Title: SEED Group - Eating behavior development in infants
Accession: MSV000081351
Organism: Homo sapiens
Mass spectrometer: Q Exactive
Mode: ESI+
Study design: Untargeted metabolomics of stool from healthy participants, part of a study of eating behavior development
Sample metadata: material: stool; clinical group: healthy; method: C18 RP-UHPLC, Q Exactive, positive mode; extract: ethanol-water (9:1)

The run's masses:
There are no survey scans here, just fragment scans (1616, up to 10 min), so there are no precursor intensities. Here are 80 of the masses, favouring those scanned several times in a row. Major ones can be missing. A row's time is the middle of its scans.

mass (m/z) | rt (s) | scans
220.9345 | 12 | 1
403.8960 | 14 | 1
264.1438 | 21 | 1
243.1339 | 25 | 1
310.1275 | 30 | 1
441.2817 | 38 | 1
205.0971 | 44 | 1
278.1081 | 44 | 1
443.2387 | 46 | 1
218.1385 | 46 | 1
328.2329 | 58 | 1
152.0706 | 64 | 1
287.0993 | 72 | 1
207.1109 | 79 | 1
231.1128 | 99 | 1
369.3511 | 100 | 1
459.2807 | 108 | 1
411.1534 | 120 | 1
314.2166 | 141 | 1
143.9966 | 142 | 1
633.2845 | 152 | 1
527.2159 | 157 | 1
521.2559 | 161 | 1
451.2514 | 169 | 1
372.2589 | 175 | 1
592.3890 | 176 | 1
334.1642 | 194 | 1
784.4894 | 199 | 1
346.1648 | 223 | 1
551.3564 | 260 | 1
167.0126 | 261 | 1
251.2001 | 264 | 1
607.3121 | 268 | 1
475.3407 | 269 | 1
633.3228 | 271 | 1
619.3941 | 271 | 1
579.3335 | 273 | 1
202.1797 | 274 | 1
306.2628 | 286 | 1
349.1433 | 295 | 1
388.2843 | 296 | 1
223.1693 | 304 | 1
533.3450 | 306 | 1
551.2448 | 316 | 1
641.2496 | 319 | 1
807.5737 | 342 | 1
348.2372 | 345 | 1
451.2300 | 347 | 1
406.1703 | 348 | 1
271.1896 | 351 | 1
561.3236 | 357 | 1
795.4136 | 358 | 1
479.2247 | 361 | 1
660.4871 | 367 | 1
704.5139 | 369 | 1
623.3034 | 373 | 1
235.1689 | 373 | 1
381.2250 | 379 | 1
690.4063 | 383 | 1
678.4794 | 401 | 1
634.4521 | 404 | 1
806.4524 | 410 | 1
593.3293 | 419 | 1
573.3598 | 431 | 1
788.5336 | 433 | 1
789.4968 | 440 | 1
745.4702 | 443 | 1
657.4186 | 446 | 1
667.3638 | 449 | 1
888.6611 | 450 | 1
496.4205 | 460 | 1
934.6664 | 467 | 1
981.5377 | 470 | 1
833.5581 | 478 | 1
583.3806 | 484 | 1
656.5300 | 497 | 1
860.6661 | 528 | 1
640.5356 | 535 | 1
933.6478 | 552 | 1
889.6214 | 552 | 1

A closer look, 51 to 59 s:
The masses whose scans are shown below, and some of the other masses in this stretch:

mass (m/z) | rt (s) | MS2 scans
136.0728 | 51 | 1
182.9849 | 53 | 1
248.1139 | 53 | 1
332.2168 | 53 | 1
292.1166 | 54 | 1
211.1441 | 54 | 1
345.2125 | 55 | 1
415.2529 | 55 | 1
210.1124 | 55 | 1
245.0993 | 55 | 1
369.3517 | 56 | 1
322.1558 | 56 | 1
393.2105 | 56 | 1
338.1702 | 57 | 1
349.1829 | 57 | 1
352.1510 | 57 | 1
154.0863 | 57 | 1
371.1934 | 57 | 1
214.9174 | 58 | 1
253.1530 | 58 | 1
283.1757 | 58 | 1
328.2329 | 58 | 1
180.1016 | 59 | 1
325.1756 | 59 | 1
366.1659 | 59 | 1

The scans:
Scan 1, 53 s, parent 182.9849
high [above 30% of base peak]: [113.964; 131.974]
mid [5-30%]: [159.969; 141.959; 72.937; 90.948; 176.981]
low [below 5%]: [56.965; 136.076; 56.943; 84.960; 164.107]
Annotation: Likely inorganic or metal-containing ion.

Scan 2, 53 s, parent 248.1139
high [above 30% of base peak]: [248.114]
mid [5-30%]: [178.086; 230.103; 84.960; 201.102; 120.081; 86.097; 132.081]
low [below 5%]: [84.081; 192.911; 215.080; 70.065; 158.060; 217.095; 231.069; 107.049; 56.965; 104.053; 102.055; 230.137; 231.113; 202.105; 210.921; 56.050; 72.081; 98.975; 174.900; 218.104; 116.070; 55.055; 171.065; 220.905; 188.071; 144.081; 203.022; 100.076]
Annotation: Ion formula probably C10H18NO6+. This scan alone may not settle the call.

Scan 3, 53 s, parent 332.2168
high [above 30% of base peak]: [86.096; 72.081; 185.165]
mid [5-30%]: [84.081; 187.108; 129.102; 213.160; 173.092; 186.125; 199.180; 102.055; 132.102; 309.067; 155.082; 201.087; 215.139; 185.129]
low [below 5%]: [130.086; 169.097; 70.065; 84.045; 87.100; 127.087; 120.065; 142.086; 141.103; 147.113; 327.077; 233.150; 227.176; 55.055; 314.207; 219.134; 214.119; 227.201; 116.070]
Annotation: Likely formula C15H29N3O5 ([M+H]+, ion C15H30N3O5+). Class: Polypeptides.
Chance of each structure for C15H29N3O5 [M+H]+:
  Ile-Ile-Ser, CCC(C)C(N)C(=O)NC(C(=O)NC(CO)C(=O)O)C(C)CC: 9%
  Ile-Leu-Ser, CCC(C)C(N)C(=O)NC(CC(C)C)C(=O)NC(CO)C(=O)O: 8%
  Leu-Ile-Ser, CCC(C)C(NC(=O)C(N)CC(C)C)C(=O)NC(CO)C(=O)O: 7%
  Leu-Leu-Ser, CC(C)CC(N)C(=O)NC(CC(C)C)C(=O)NC(CO)C(=O)O: 5%
  other: 71%
Assigned peaks:
  m/z 215.139 C10H19N2O3+
  m/z 213.160 C11H21N2O2+
  m/z 201.087 C8H13N2O4+
  m/z 199.180 C11H23N2O+
  m/z 187.108 C8H15N2O3+
  m/z 185.165 C10H21N2O+
  m/z 185.129 C9H17N2O2+
  m/z 173.092 C7H13N2O3+
  m/z 169.097 C8H13N2O2+
  m/z 155.082 C7H11N2O2+
  m/z 132.102 C6H14NO2+
  m/z 130.086 C6H12NO2+
  m/z 129.102 C6H13N2O+
  m/z 102.055 C4H8NO2+
  m/z 86.096 C5H12N+
  m/z 84.081 C5H10N+
  m/z 72.081 C4H10N+

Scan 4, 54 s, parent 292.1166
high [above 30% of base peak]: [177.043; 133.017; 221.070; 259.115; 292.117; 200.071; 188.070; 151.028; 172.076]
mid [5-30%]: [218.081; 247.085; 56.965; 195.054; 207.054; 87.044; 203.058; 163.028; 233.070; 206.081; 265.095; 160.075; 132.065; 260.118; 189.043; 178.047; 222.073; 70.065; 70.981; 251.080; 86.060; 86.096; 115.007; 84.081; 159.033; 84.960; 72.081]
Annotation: Precursor loses C5H8O4 to 160.075. Small ions: 132.065 C5H10NO3+, 87.044 C4H7O2+, 86.096 C5H12N+, 86.060 C4H8NO+, 84.081 C5H10N+, 72.081 C4H10N+, 70.065 C4H8N+.

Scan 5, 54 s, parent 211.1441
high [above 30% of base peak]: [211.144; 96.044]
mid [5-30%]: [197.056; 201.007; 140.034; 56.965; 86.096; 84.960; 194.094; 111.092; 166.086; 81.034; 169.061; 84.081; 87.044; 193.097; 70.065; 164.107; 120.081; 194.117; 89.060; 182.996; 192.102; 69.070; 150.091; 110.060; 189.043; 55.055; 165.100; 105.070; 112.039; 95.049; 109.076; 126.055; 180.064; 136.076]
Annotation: Likely formula C11H15NO2 ([M+NH4]+, ion C11H19N2O2+).
Assigned peaks:
  m/z 211.144 C11H19N2O2+ (precursor)
  m/z 194.117 C11H16NO2+
  m/z 166.086 C9H12NO2+
  m/z 164.107 C10H14NO+
  m/z 150.091 C9H12NO+
  m/z 136.076 C8H10NO+
  m/z 126.055 C6H8NO2+
  m/z 120.081 C8H10N+
  m/z 112.039 C5H6NO2+
  m/z 111.092 C6H11N2+
  m/z 110.060 C6H8NO+
  m/z 109.076 C6H9N2+
  m/z 105.070 C8H9+
  m/z 96.044 C5H6NO+
  m/z 95.049 C6H7O+
  m/z 87.044 C4H7O2+
  m/z 86.096 C5H12N+
  m/z 84.081 C5H10N+
  m/z 81.034 C5H5O+
  m/z 70.065 C4H8N+
  m/z 69.070 C5H9+
  m/z 55.055 C4H7+

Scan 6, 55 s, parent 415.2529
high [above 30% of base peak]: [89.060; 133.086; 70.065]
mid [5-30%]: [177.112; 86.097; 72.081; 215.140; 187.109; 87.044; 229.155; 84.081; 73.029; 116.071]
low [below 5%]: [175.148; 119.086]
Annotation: Small ions: 116.071 C5H10NO2+, 89.060 C4H9O2+, 87.044 C4H7O2+, 86.097 C5H12N+, 84.081 C5H10N+, 73.029 C3H5O2+, 72.081 C4H10N+, 70.065 C4H8N+. Commonly read as 89.060 (polyethylene glycol unit), 70.065 (proline immonium), though other structures fit.

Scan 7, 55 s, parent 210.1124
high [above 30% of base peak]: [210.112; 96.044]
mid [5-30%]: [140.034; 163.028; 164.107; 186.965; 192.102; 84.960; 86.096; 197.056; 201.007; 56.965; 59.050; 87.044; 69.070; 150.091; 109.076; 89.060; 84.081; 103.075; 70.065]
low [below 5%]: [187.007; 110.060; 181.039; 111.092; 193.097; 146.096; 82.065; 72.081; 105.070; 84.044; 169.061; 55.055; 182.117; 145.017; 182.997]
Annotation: Likely formula C11H15NO3 ([M+H]+, ion C11H16NO3+).
Assigned peaks:
  m/z 210.112 C11H16NO3+ (precursor)
  m/z 192.102 C11H14NO2+
  m/z 182.117 C10H16NO2+
  m/z 164.107 C10H14NO+
  m/z 150.091 C9H12NO+
  m/z 146.096 C10H12N+
  m/z 140.034 C6H6NO3+
  m/z 110.060 C6H8NO+
  m/z 105.070 C8H9+
  m/z 103.075 C5H11O2+
  m/z 96.044 C5H6NO+
  m/z 87.044 C4H7O2+
  m/z 86.096 C5H12N+
  m/z 84.081 C5H10N+
  m/z 84.044 C4H6NO+
  m/z 82.065 C5H8N+
  m/z 72.081 C4H10N+
  m/z 70.065 C4H8N+
  m/z 69.070 C5H9+
  m/z 59.050 C3H7O+
  m/z 55.055 C4H7+

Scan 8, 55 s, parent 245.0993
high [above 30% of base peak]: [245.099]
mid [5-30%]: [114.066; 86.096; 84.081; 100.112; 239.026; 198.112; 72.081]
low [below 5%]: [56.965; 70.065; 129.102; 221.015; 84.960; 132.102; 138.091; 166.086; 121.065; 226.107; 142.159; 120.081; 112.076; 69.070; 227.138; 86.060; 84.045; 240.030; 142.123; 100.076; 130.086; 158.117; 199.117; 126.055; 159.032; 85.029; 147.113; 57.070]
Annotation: Small ions: 138.091 C8H12NO+, 120.081 C8H10N+, 86.096 C5H12N+, 86.060 C4H8NO+, 84.081 C5H10N+, 84.045 C4H6NO+, 72.081 C4H10N+, 70.065 C4H8N+, 69.070 C5H9+, 57.070 C4H9+. Commonly read as 86.096 (leucine or isoleucine immonium), 84.081 (lysine or pipecolate immonium), 70.065 (proline immonium), though other structures fit.

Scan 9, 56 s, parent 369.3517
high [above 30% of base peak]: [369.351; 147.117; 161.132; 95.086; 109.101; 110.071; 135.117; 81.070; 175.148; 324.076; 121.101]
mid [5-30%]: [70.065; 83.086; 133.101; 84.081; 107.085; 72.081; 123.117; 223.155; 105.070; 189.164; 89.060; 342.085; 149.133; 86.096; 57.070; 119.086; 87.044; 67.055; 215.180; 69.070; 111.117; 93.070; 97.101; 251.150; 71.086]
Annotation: Small ions: 161.132 C12H17+, 149.133 C11H17+, 147.117 C11H15+, 135.117 C10H15+, 123.117 C9H15+, 119.086 C9H11+, 111.117 C8H15+, 109.101 C8H13+, 107.085 C8H11+, 105.070 C8H9+, 97.101 C7H13+, 95.086 C7H11+, 93.070 C7H9+, 89.060 C4H9O2+, 87.044 C4H7O2+, 86.096 C5H12N+, 84.081 C5H10N+, 83.086 C6H11+, 81.070 C6H9+, 72.081 C4H10N+, 71.086 C5H11+, 70.065 C4H8N+, 69.070 C5H9+, 67.055 C5H7+, 57.070 C4H9+. Commonly read as 89.060 (polyethylene glycol unit), 86.096 (leucine or isoleucine immonium), 84.081 (lysine or pipecolate immonium), though other structures fit.

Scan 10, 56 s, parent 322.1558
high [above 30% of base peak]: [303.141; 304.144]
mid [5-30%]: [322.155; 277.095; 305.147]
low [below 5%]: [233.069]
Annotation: Ion formula probably C16H24N3O2S+. This scan alone may not settle the call.
Chance of each structure for C16H23N3O2S [M+H]+:
  CCCCOCC(O)CCc1n[nH]c(=S)n1-c1ccccc1: 24%
  other: 76%
Assigned peaks:
  m/z 322.155 C16H24N3O2S+ (precursor)
  m/z 303.141 C16H21N3OS+•

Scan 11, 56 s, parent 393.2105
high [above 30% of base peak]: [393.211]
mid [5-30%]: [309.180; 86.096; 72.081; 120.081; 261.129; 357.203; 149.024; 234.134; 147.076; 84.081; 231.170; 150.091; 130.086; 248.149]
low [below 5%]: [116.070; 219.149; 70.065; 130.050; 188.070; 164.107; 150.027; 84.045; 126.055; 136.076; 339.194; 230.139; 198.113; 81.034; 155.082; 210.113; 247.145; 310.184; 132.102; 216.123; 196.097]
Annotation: Ion formula probably C17H30N4NaO5+. This spectrum alone may not be enough to confirm it.
Assigned peaks:
  m/z 393.211 C17H30N4NaO5+ (precursor)
  m/z 248.149 C11H22NO5+
  m/z 247.145 C14H19N2O2+
  m/z 234.134 C10H20NO5+
  m/z 231.170 C11H23N2O3+
  m/z 230.139 C11H20NO4+
  m/z 219.149 C13H19N2O+
  m/z 216.123 C10H18NO4+
  m/z 210.113 C11H16NO3+
  m/z 198.113 C10H16NO3+
  m/z 196.097 C10H14NO3+
  m/z 188.070 C11H10NO2+
  m/z 164.107 C10H14NO+
  m/z 155.082 C7H11N2O2+
  m/z 150.091 C9H12NO+
  m/z 150.027 C4H5N3NaO2+
  m/z 149.024 C8H5O3+
  m/z 147.076 C5H11N2O3+
  m/z 136.076 C8H10NO+
  m/z 132.102 C6H14NO2+
  m/z 130.086 C6H12NO2+
  m/z 130.050 C5H8NO3+
  m/z 126.055 C6H8NO2+
  m/z 120.081 C8H10N+
  m/z 116.070 C5H10NO2+
  m/z 86.096 C5H12N+
  m/z 84.081 C5H10N+
  m/z 84.045 C4H6NO+
  m/z 81.034 C5H5O+
  m/z 72.081 C4H10N+
  m/z 70.065 C4H8N+

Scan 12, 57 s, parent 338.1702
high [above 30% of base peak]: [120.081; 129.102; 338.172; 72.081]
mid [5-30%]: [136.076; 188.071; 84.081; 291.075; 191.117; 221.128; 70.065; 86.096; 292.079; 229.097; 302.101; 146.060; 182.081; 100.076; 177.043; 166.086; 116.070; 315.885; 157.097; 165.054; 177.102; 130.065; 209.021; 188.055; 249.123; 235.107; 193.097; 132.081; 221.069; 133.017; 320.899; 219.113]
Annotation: Likely formula C16H23N3O5 ([M+H]+, ion C16H24N3O5+).
Assigned peaks:
  m/z 338.172 C16H24N3O5+ (precursor)
  m/z 249.123 C13H17N2O3+
  m/z 235.107 C12H15N2O3+
  m/z 229.097 C13H13N2O2+
  m/z 221.128 C12H17N2O2+
  m/z 221.069 C11H11NO4+•
  m/z 219.113 C12H15N2O2+
  m/z 193.097 C10H13N2O2+
  m/z 191.117 C11H15N2O+
  m/z 188.071 C11H10NO2+
  m/z 188.055 C7H10NO5+
  m/z 182.081 C9H12NO3+
  m/z 177.102 C10H13N2O+
  m/z 177.043 C9H7NO3+•
  m/z 166.086 C9H12NO2+
  m/z 165.054 C9H9O3+
  m/z 157.097 C7H13N2O2+
  m/z 146.060 C9H8NO+
  m/z 136.076 C8H10NO+
  m/z 132.081 C9H10N+
  m/z 130.065 C9H8N+
  m/z 129.102 C6H13N2O+
  m/z 120.081 C8H10N+
  m/z 116.070 C5H10NO2+
  m/z 100.076 C5H10NO+
  m/z 86.096 C5H12N+
  m/z 84.081 C5H10N+
  m/z 72.081 C4H10N+
  m/z 70.065 C4H8N+

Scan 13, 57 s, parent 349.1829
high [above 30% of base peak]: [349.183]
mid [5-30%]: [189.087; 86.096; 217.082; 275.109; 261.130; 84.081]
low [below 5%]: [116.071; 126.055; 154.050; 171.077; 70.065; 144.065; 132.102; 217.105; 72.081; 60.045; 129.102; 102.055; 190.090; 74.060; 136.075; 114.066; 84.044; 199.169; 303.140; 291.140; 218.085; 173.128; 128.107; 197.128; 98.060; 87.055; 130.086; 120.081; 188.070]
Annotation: Small ions: 171.077 C7H11N2O3+, 144.065 C6H10NO3+, 130.086 C6H12NO2+, 129.102 C6H13N2O+, 128.107 C7H14NO+, 126.055 C6H8NO2+, 120.081 C8H10N+, 116.071 C5H10NO2+, 114.066 C4H8N3O+, 102.055 C4H8NO2+, 87.055 C3H7N2O+, 86.096 C5H12N+, 84.081 C5H10N+, 84.044 C4H6NO+, 74.060 C3H8NO+, 72.081 C4H10N+, 70.065 C4H8N+, 60.045 C2H6NO+. Commonly read as 86.096 (leucine or isoleucine immonium), 84.081 (lysine or pipecolate immonium), 70.065 (proline immonium), though other structures fit.

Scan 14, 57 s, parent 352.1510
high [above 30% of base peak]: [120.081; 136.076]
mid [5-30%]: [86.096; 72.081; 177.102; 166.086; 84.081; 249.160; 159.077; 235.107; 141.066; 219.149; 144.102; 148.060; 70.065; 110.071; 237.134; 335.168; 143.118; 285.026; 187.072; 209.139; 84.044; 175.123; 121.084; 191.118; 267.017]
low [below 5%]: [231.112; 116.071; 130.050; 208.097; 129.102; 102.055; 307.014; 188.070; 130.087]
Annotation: Likely formula C16H21N3O6 ([M+H]+, ion C16H22N3O6+).
Assigned peaks:
  m/z 249.160 C14H21N2O2+
  m/z 235.107 C12H15N2O3+
  m/z 231.112 C13H15N2O2+
  m/z 219.149 C13H19N2O+
  m/z 208.097 C11H14NO3+
  m/z 191.118 C11H15N2O+
  m/z 188.070 C11H10NO2+
  m/z 187.072 C7H11N2O4+
  m/z 177.102 C10H13N2O+
  m/z 175.123 C11H15N2+
  m/z 166.086 C9H12NO2+
  m/z 159.077 C6H11N2O3+
  m/z 148.060 C5H10NO4+
  m/z 144.102 C7H14NO2+
  m/z 143.118 C7H15N2O+
  m/z 141.066 C6H9N2O2+
  m/z 136.076 C8H10NO+
  m/z 130.050 C5H8NO3+
  m/z 129.102 C6H13N2O+
  m/z 120.081 C8H10N+
  m/z 116.071 C5H10NO2+
  m/z 110.071 C5H8N3+
  m/z 102.055 C4H8NO2+
  m/z 86.096 C5H12N+
  m/z 84.081 C5H10N+
  m/z 84.044 C4H6NO+
  m/z 72.081 C4H10N+
  m/z 70.065 C4H8N+

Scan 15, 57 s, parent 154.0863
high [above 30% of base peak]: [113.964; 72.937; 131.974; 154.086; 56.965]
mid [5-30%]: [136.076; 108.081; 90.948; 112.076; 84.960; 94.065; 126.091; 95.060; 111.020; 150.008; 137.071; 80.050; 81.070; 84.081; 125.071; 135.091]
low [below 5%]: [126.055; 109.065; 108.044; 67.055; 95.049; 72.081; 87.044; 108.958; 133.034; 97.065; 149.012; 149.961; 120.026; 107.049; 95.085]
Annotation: The ion is C8H12NO2+. This scan alone may not settle the call. Some main peaks are unassigned, so the spectrum may be mixed.

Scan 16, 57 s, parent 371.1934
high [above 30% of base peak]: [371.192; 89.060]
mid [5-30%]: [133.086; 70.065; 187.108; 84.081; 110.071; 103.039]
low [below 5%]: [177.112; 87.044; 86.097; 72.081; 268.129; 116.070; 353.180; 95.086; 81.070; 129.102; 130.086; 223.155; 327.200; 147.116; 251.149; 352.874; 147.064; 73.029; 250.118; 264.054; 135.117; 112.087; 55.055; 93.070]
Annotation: Small ions: 130.086 C6H12NO2+, 116.070 C5H10NO2+, 110.071 C5H8N3+, 103.039 C4H7O3+, 95.086 C7H11+, 89.060 C4H9O2+, 87.044 C4H7O2+, 86.097 C5H12N+, 84.081 C5H10N+, 81.070 C6H9+, 72.081 C4H10N+, 70.065 C4H8N+. Commonly read as 89.060 (polyethylene glycol unit), 70.065 (proline immonium), though other structures fit. Candidate ion formulas, none certain: C16H27N4O6+, score 0.10.

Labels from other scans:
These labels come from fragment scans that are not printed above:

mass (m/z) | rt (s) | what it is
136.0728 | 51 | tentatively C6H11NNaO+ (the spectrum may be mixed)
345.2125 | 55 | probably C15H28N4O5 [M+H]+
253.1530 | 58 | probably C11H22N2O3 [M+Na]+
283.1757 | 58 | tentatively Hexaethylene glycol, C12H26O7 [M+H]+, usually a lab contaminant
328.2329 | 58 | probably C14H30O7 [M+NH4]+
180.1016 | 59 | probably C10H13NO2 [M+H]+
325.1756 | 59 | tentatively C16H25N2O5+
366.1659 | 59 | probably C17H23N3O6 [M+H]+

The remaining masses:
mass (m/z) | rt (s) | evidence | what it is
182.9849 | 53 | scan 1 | probably an inorganic or metal-containing ion
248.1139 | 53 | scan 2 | tentatively C10H18NO6+
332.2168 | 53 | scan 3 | probably C15H29N3O5 [M+H]+
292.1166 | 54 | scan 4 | not assigned
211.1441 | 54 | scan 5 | probably C11H15NO2 [M+NH4]+
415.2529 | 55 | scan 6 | not assigned
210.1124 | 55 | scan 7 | probably C11H15NO3 [M+H]+
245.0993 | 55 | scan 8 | not assigned
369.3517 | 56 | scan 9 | not assigned
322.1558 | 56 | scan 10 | tentatively C16H24N3O2S+
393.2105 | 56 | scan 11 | tentatively C17H30N4NaO5+
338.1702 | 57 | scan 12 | probably C16H23N3O5 [M+H]+
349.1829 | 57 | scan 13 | not assigned
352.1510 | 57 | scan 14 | probably C16H21N3O6 [M+H]+
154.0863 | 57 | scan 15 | probably C8H12NO2+ (the spectrum may be mixed)
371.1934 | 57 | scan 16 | not assigned
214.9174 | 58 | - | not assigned